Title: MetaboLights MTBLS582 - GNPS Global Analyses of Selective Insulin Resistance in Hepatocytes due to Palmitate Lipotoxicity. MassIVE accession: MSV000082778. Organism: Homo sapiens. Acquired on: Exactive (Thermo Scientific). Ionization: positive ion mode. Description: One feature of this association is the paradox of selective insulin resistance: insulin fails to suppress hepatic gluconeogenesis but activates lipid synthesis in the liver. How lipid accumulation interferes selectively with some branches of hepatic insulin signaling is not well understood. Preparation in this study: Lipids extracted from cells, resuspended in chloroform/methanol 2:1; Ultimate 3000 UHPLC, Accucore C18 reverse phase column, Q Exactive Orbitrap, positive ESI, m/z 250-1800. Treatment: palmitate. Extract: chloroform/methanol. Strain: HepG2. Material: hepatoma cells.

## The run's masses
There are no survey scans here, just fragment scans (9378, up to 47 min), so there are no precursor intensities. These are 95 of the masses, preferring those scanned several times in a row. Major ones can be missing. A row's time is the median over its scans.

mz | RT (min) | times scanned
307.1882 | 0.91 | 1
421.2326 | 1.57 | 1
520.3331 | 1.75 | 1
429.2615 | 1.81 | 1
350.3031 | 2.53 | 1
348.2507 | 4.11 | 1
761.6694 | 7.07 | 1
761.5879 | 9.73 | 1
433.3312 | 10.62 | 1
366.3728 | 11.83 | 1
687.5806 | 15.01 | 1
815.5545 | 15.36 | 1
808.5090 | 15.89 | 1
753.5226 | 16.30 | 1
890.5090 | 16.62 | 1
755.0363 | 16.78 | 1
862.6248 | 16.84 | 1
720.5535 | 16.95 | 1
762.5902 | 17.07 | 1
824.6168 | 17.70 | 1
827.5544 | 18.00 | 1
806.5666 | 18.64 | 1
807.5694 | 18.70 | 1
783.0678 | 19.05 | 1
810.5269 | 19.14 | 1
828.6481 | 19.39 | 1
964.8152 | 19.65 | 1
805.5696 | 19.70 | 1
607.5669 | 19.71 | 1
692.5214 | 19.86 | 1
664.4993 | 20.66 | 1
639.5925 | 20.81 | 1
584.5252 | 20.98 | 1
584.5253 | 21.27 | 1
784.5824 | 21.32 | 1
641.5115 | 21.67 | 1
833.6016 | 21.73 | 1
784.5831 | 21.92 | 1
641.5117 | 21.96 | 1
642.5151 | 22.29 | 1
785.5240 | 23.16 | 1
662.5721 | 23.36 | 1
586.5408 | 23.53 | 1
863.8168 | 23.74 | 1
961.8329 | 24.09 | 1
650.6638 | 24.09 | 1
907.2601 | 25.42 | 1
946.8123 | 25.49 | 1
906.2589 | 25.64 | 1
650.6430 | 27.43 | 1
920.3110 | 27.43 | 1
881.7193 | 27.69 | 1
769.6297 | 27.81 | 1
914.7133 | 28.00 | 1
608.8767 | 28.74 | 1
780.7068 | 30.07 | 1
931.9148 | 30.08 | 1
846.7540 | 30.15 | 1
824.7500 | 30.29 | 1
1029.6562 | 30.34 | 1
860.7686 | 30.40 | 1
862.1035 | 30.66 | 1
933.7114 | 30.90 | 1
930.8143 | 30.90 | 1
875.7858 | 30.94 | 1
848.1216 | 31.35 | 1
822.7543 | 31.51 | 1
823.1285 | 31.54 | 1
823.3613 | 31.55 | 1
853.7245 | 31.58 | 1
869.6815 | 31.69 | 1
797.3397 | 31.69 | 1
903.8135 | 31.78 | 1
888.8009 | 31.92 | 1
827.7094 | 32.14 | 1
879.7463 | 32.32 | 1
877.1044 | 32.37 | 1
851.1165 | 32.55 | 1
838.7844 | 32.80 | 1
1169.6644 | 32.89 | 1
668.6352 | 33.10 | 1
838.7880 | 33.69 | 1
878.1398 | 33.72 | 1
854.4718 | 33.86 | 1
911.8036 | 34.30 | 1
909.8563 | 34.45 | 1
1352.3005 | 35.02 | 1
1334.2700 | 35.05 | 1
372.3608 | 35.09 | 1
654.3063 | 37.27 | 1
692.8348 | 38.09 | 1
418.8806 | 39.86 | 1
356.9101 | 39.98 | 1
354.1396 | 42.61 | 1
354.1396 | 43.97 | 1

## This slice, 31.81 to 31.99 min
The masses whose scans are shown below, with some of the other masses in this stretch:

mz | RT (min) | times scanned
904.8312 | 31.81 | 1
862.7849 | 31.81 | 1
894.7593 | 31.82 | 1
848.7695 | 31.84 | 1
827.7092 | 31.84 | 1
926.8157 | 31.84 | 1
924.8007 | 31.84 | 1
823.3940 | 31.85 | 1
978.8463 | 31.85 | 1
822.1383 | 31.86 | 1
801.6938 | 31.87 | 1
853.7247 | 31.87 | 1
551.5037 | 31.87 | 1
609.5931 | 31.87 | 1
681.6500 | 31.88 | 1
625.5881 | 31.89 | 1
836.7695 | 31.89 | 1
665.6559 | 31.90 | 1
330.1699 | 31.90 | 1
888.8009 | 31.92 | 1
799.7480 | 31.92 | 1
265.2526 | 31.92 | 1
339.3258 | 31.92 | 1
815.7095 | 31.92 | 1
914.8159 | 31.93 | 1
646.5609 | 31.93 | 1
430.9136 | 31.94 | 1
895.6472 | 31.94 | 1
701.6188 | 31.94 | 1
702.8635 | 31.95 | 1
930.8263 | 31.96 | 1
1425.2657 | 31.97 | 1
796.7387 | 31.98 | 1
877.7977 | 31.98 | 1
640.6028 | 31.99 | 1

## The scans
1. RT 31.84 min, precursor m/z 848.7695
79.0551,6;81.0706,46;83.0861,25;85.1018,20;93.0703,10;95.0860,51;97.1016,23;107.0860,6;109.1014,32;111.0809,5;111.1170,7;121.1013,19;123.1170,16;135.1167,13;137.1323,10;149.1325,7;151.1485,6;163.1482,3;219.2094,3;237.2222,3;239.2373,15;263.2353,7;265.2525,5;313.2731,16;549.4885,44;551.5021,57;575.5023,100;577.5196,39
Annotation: Lipid: TG 50:2 (C53H98O6, [M+NH4]+). Sum composition; the individual chains are not resolved.
Annotated peaks: 79.0551 = C6H7+ | 81.0706 = C6H9+ | 83.0861 = C6H11+ | 85.1018 = C6H13+ | 93.0703 = C7H9+ | 95.0860 = C7H11+ | 97.1016 = C7H13+ | 107.0860 = C8H11+ | 109.1014 = C8H13+ | 111.0809 = C7H11O+ | 111.1170 = C8H15+ | 121.1013 = C9H13+ | 123.1170 = C9H15+ | 135.1167 = C10H15+ | 137.1323 = C10H17+ | 149.1325 = C11H17+ | 151.1485 = C11H19+ | 239.2373 = C16H31O+ | 549.4885 = C35H65O4+ | 577.5196 = C37H69O4+

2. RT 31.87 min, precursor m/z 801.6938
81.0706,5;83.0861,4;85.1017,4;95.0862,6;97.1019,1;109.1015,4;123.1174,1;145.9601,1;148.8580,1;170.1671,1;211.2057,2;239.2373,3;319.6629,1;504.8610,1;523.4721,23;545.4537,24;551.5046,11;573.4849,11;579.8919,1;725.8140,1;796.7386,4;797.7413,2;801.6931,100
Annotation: Ion formula C49H94NaO6+; adduct and structure open. Class: Glycerolipids.
Annotated peaks: 81.0706 = C6H9+ | 83.0861 = C6H11+ | 85.1017 = C6H13+ | 95.0862 = C7H11+ | 97.1019 = C7H13+ | 109.1015 = C8H13+ | 123.1174 = C9H15+ | 211.2057 = C14H27O+ | 239.2373 = C16H31O+ | 523.4721 = C31H64NaO4+ | 801.6931 = precursor

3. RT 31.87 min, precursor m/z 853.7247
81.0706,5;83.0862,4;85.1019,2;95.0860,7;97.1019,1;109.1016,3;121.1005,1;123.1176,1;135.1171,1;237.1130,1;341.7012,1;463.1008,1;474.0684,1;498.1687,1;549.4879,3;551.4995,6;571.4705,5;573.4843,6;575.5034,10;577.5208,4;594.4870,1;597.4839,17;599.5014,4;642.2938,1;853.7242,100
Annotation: Elutes with scan 1, and together they fit one molecule, C53H98O6, as [M+NH4]+ there and [M+Na]+ here. So this ion is probably C53H98NaO6+.
Annotated peaks: 81.0706 = C6H9+ | 83.0862 = C6H11+ | 85.1019 = C6H13+ | 95.0860 = C7H11+ | 97.1019 = C7H13+ | 109.1016 = C8H13+ | 123.1176 = C9H15+ | 135.1171 = C10H15+ | 549.4879 = C33H66NaO4+ | 571.4705 = C35H64NaO4+ | 575.5034 = C35H68NaO4+ | 599.5014 = C37H68NaO4+ | 853.7242 = precursor

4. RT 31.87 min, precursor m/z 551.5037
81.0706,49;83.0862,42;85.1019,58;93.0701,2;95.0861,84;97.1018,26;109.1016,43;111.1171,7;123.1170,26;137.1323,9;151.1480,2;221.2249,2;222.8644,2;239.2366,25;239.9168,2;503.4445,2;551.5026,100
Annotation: Tentative composition C35H67O4+. Class: Glycerolipids.
Annotated peaks: 81.0706 = C6H9+ | 83.0862 = C6H11+ | 85.1019 = C6H13+ | 95.0861 = C7H11+ | 97.1018 = C7H13+ | 109.1016 = C8H13+ | 111.1171 = C8H15+ | 123.1170 = C9H15+ | 137.1323 = C10H17+ | 551.5026 = precursor

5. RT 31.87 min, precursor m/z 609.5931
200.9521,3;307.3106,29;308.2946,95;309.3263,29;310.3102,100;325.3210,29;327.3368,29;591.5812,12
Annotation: Ion formula C38H77N2O3+; adduct and structure open.

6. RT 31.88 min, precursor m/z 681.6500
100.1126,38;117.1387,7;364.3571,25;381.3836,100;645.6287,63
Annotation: Ion formula C42H85N2O4+; adduct and structure open.

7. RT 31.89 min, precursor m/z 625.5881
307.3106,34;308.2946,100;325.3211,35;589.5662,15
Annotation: Ion formula C38H77N2O4+; adduct and structure open.

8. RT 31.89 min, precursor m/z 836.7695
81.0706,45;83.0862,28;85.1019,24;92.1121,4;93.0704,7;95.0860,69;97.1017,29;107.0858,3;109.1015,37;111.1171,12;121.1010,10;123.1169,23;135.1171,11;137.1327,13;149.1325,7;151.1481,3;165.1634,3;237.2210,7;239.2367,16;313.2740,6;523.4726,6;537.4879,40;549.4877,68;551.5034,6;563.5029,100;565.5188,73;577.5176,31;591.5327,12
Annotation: [M+NH4]+ of TG 49:1, C52H98O6 (rule-based lipid annotation).
Annotated peaks: 81.0706 = C6H9+ | 83.0862 = C6H11+ | 85.1019 = C6H13+ | 93.0704 = C7H9+ | 95.0860 = C7H11+ | 97.1017 = C7H13+ | 109.1015 = C8H13+ | 111.1171 = C8H15+ | 121.1010 = C9H13+ | 123.1169 = C9H15+ | 135.1171 = C10H15+ | 137.1327 = C10H17+ | 149.1325 = C11H17+ | 313.2740 = C19H37O3+ | 523.4726 = C33H63O4+

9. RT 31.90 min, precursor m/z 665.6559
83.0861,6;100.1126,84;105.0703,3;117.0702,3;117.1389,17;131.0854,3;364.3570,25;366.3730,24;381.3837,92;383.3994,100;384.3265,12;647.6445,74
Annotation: C42H85N2O3+; most likely C42H84N2O3 as [M+H]+. No structure assigned.

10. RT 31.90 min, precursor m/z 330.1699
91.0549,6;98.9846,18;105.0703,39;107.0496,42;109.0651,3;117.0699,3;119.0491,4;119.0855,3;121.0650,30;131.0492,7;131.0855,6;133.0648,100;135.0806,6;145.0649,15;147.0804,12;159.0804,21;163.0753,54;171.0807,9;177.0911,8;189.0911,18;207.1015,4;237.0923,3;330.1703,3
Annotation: Tentatively c1cc(OCC2CO2)ccc1Cc1ccc(OCC2CO2)cc1 or a related isomer (C19H20O4, [M+NH4]+). Class: Benzene and substituted derivatives.
Annotated peaks: 91.0549 = C7H7+ | 105.0703 = C8H9+ | 107.0496 = C7H7O+ | 121.0650 = C8H9O+ | 131.0492 = C9H7O+ | 131.0855 = C10H11+ | 133.0648 = C9H9O+ | 135.0806 = C9H11O+ | 145.0649 = C10H9O+ | 147.0804 = C10H11O+ | 159.0804 = C11H11O+ | 163.0753 = C10H11O2+ | 171.0807 = C12H11O+ | 177.0911 = C11H13O2+ | 189.0911 = C12H13O2+ | 330.1703 = precursor
Chance of each structure for C19H20O4 [M+NH4]+: c1cc(OCC2CO2)ccc1Cc1ccc(OCC2CO2)cc1 (0.18) | c1ccc(OCC2CO2)c(Cc2ccccc2OCC2CO2)c1 (0.12) | c1ccc(OCC2CO2)c(Cc2ccc(OCC3CO3)cc2)c1 (0.07) | something else (0.63)

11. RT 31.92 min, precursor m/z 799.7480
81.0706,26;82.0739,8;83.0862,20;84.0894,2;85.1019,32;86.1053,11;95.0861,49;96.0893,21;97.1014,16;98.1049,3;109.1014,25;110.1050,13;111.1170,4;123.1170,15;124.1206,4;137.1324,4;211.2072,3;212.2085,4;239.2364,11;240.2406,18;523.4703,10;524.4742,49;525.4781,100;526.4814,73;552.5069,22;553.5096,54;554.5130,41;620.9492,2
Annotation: Small ions: 123.1170 C9H15+, 109.1014 C8H13+, 97.1014 C7H13+, 95.0861 C7H11+, 85.1019 C6H13+, 83.0862 C6H11+, 81.0706 C6H9+. No formula scored well. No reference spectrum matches.

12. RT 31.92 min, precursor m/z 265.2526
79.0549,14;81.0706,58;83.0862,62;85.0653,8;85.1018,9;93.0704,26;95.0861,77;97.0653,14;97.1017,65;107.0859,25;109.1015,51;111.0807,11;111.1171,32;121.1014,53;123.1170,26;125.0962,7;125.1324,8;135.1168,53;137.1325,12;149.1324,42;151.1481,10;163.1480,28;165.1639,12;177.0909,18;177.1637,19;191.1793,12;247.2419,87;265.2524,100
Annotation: Ion formula C18H33O+; adduct and structure open. Class: Fatty Acyls.
Annotated peaks: 79.0549 = C6H7+ | 81.0706 = C6H9+ | 83.0862 = C6H11+ | 85.0653 = C5H9O+ | 85.1018 = C6H13+ | 93.0704 = C7H9+ | 95.0861 = C7H11+ | 97.0653 = C6H9O+ | 97.1017 = C7H13+ | 107.0859 = C8H11+ | 109.1015 = C8H13+ | 111.0807 = C7H11O+ | 111.1171 = C8H15+ | 121.1014 = C9H13+ | 123.1170 = C9H15+ | 125.0962 = C8H13O+ | 125.1324 = C9H17+ | 135.1168 = C10H15+ | 137.1325 = C10H17+ | 149.1324 = C11H17+ | 151.1481 = C11H19+ | 163.1480 = C12H19+ | 165.1639 = C12H21+ | 177.1637 = C13H21+ (loss of C5H12O) | 191.1793 = C14H23+ (loss of C4H10O) | 265.2524 = precursor

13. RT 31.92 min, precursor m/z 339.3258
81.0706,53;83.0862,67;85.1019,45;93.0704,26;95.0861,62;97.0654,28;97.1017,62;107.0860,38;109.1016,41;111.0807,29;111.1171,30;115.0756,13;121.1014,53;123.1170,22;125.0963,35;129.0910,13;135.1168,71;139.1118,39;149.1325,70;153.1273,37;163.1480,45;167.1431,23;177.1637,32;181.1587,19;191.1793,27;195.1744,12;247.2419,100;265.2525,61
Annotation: Ion formula C22H43O2+; adduct and structure open. Class: Fatty Acyls.
Annotated peaks: 81.0706 = C6H9+ | 83.0862 = C6H11+ | 85.1019 = C6H13+ | 93.0704 = C7H9+ | 95.0861 = C7H11+ | 97.0654 = C6H9O+ | 97.1017 = C7H13+ | 107.0860 = C8H11+ | 109.1016 = C8H13+ | 111.0807 = C7H11O+ | 111.1171 = C8H15+ | 115.0756 = C6H11O2+ | 121.1014 = C9H13+ | 123.1170 = C9H15+ | 125.0963 = C8H13O+ | 129.0910 = C7H13O2+ | 135.1168 = C10H15+ | 139.1118 = C9H15O+ | 149.1325 = C11H17+ | 153.1273 = C10H17O+ | 163.1480 = C12H19+ | 167.1431 = C11H19O+ | 177.1637 = C13H21+ | 181.1587 = C12H21O+ | 195.1744 = C13H23O+

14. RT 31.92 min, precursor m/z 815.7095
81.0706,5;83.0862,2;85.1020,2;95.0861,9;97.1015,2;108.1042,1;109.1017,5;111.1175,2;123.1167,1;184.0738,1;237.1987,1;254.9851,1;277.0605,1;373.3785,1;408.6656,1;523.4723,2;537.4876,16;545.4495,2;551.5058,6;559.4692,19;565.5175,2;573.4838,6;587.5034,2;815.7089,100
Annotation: Ion formula C50H96NaO6+; adduct and structure open. Class: Glycerolipids.
Annotated peaks: 81.0706 = C6H9+ | 83.0862 = C6H11+ | 85.1020 = C6H13+ | 95.0861 = C7H11+ | 97.1015 = C7H13+ | 109.1017 = C8H13+ | 111.1175 = C8H15+ | 123.1167 = C9H15+ | 537.4876 = C32H66NaO4+ | 551.5058 = C35H67O4+ | 565.5175 = C34H70NaO4+ | 587.5034 = C36H68NaO4+ | 815.7089 = precursor

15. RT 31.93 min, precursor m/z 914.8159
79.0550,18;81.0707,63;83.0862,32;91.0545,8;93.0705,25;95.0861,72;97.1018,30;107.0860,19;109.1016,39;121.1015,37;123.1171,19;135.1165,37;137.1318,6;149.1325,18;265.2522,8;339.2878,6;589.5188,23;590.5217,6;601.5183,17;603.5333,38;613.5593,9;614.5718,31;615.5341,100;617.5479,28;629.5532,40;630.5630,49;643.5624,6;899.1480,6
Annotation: Level 3: TG 55:4 | C58H104O6 | [M+NH4]+.
Annotated peaks: 79.0550 = C6H7+ | 81.0707 = C6H9+ | 83.0862 = C6H11+ | 91.0545 = C7H7+ | 93.0705 = C7H9+ | 95.0861 = C7H11+ | 97.1018 = C7H13+ | 107.0860 = C8H11+ | 109.1016 = C8H13+ | 121.1015 = C9H13+ | 123.1171 = C9H15+ | 135.1165 = C10H15+ | 149.1325 = C11H17+ | 613.5593 = C41H73O3+ | 629.5532 = C41H73O4+ | 630.5630 = C41H74O4+•

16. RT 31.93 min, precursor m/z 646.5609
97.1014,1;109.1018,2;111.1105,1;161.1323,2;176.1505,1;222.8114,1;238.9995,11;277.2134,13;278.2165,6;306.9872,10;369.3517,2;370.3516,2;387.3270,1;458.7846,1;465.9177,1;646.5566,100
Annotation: Small ions: 109.1018 C8H13+, 97.1014 C7H13+. No formula scored well. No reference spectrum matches.

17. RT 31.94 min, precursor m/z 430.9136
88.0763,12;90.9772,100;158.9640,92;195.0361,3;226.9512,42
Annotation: Reads as salt cluster ion.

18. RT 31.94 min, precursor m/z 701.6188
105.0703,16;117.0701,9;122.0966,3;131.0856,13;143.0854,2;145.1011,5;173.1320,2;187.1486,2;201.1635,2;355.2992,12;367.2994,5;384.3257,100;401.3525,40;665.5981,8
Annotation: Tentative composition C44H81N2O4+. Class: Fatty Acyls.
Annotated peaks: 105.0703 = C8H9+ | 117.0701 = C9H9+ | 131.0856 = C10H11+ | 145.1011 = C11H13+
Chance of each structure for C44H80N2O4 [M+H]+: CCCCCCC(O)CCCCCCCCCCC(=O)NCc1cccc(CNC(=O)CCCCCCCCCCC(O)CCCCCC)c1 (0.42) | something else (0.58)

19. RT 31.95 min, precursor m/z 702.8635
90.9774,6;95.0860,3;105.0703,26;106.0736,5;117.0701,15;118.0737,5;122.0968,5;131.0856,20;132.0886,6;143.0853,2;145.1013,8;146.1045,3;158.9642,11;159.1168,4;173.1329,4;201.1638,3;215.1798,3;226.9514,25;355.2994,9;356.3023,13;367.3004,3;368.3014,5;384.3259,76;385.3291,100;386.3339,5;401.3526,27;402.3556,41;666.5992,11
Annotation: Small ions: 145.1013 C11H13+, 131.0856 C10H11+, 117.0701 C9H9+, 105.0703 C8H9+. No formula scored well. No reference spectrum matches.

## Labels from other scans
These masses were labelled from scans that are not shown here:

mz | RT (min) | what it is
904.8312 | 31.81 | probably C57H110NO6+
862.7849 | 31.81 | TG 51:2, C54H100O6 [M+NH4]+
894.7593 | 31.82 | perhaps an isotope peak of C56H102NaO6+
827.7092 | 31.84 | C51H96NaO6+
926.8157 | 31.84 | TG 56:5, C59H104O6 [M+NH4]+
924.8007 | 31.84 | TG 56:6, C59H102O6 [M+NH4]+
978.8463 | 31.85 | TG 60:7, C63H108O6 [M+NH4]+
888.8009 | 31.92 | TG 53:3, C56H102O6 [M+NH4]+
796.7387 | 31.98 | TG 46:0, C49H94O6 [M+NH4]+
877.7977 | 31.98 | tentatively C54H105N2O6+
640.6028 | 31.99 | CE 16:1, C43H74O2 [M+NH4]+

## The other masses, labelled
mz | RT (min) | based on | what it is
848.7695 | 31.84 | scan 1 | TG 50:2, C53H98O6 [M+NH4]+
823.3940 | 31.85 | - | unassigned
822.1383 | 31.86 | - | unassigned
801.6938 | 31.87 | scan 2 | C49H94NaO6+
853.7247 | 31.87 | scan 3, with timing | probably [M+Na]+ of the molecule that gives 848.7695 (TG 50:2)
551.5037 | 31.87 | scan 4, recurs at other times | tentatively C35H67O4+ (perhaps background, or a peak's tail)
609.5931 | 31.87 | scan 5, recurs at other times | probably C38H77N2O3+ (perhaps background, or a peak's tail)
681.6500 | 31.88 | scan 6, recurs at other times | probably C42H85N2O4+ (perhaps background, or a peak's tail)
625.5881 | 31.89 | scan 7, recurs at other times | probably C38H77N2O4+ (perhaps background, or a peak's tail)
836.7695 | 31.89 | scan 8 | TG 49:1, C52H98O6 [M+NH4]+
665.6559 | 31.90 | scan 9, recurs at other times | probably C42H84N2O3 [M+H]+ (perhaps background, or a peak's tail)
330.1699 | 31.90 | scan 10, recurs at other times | tentatively c1cc(OCC2CO2)ccc1Cc1ccc(OCC2CO2)cc1 or an isomer, C19H20O4 [M+NH4]+, usually a lab contaminant (perhaps background, or a peak's tail)
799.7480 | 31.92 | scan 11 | unassigned
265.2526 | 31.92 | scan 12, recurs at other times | C18H33O+ (perhaps background, or a peak's tail)
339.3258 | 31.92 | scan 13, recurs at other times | C22H43O2+ (perhaps background, or a peak's tail)
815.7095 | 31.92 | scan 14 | C50H96NaO6+
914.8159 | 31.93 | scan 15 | TG 55:4, C58H104O6 [M+NH4]+
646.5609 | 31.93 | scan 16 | unassigned
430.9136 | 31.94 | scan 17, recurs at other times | probably a salt cluster ion (perhaps background, or a peak's tail)
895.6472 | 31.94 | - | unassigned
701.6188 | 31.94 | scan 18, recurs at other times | tentatively C44H81N2O4+ (perhaps background, or a peak's tail)
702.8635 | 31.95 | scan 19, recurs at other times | unassigned (perhaps background, or a peak's tail)
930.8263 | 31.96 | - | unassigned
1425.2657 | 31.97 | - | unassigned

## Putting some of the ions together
- At 31.84 min, 2 masses probably come from one molecule, TG 50:2 (C53H98O6): 848.7695 [M+NH4]+ and 853.7247 [M+Na]+.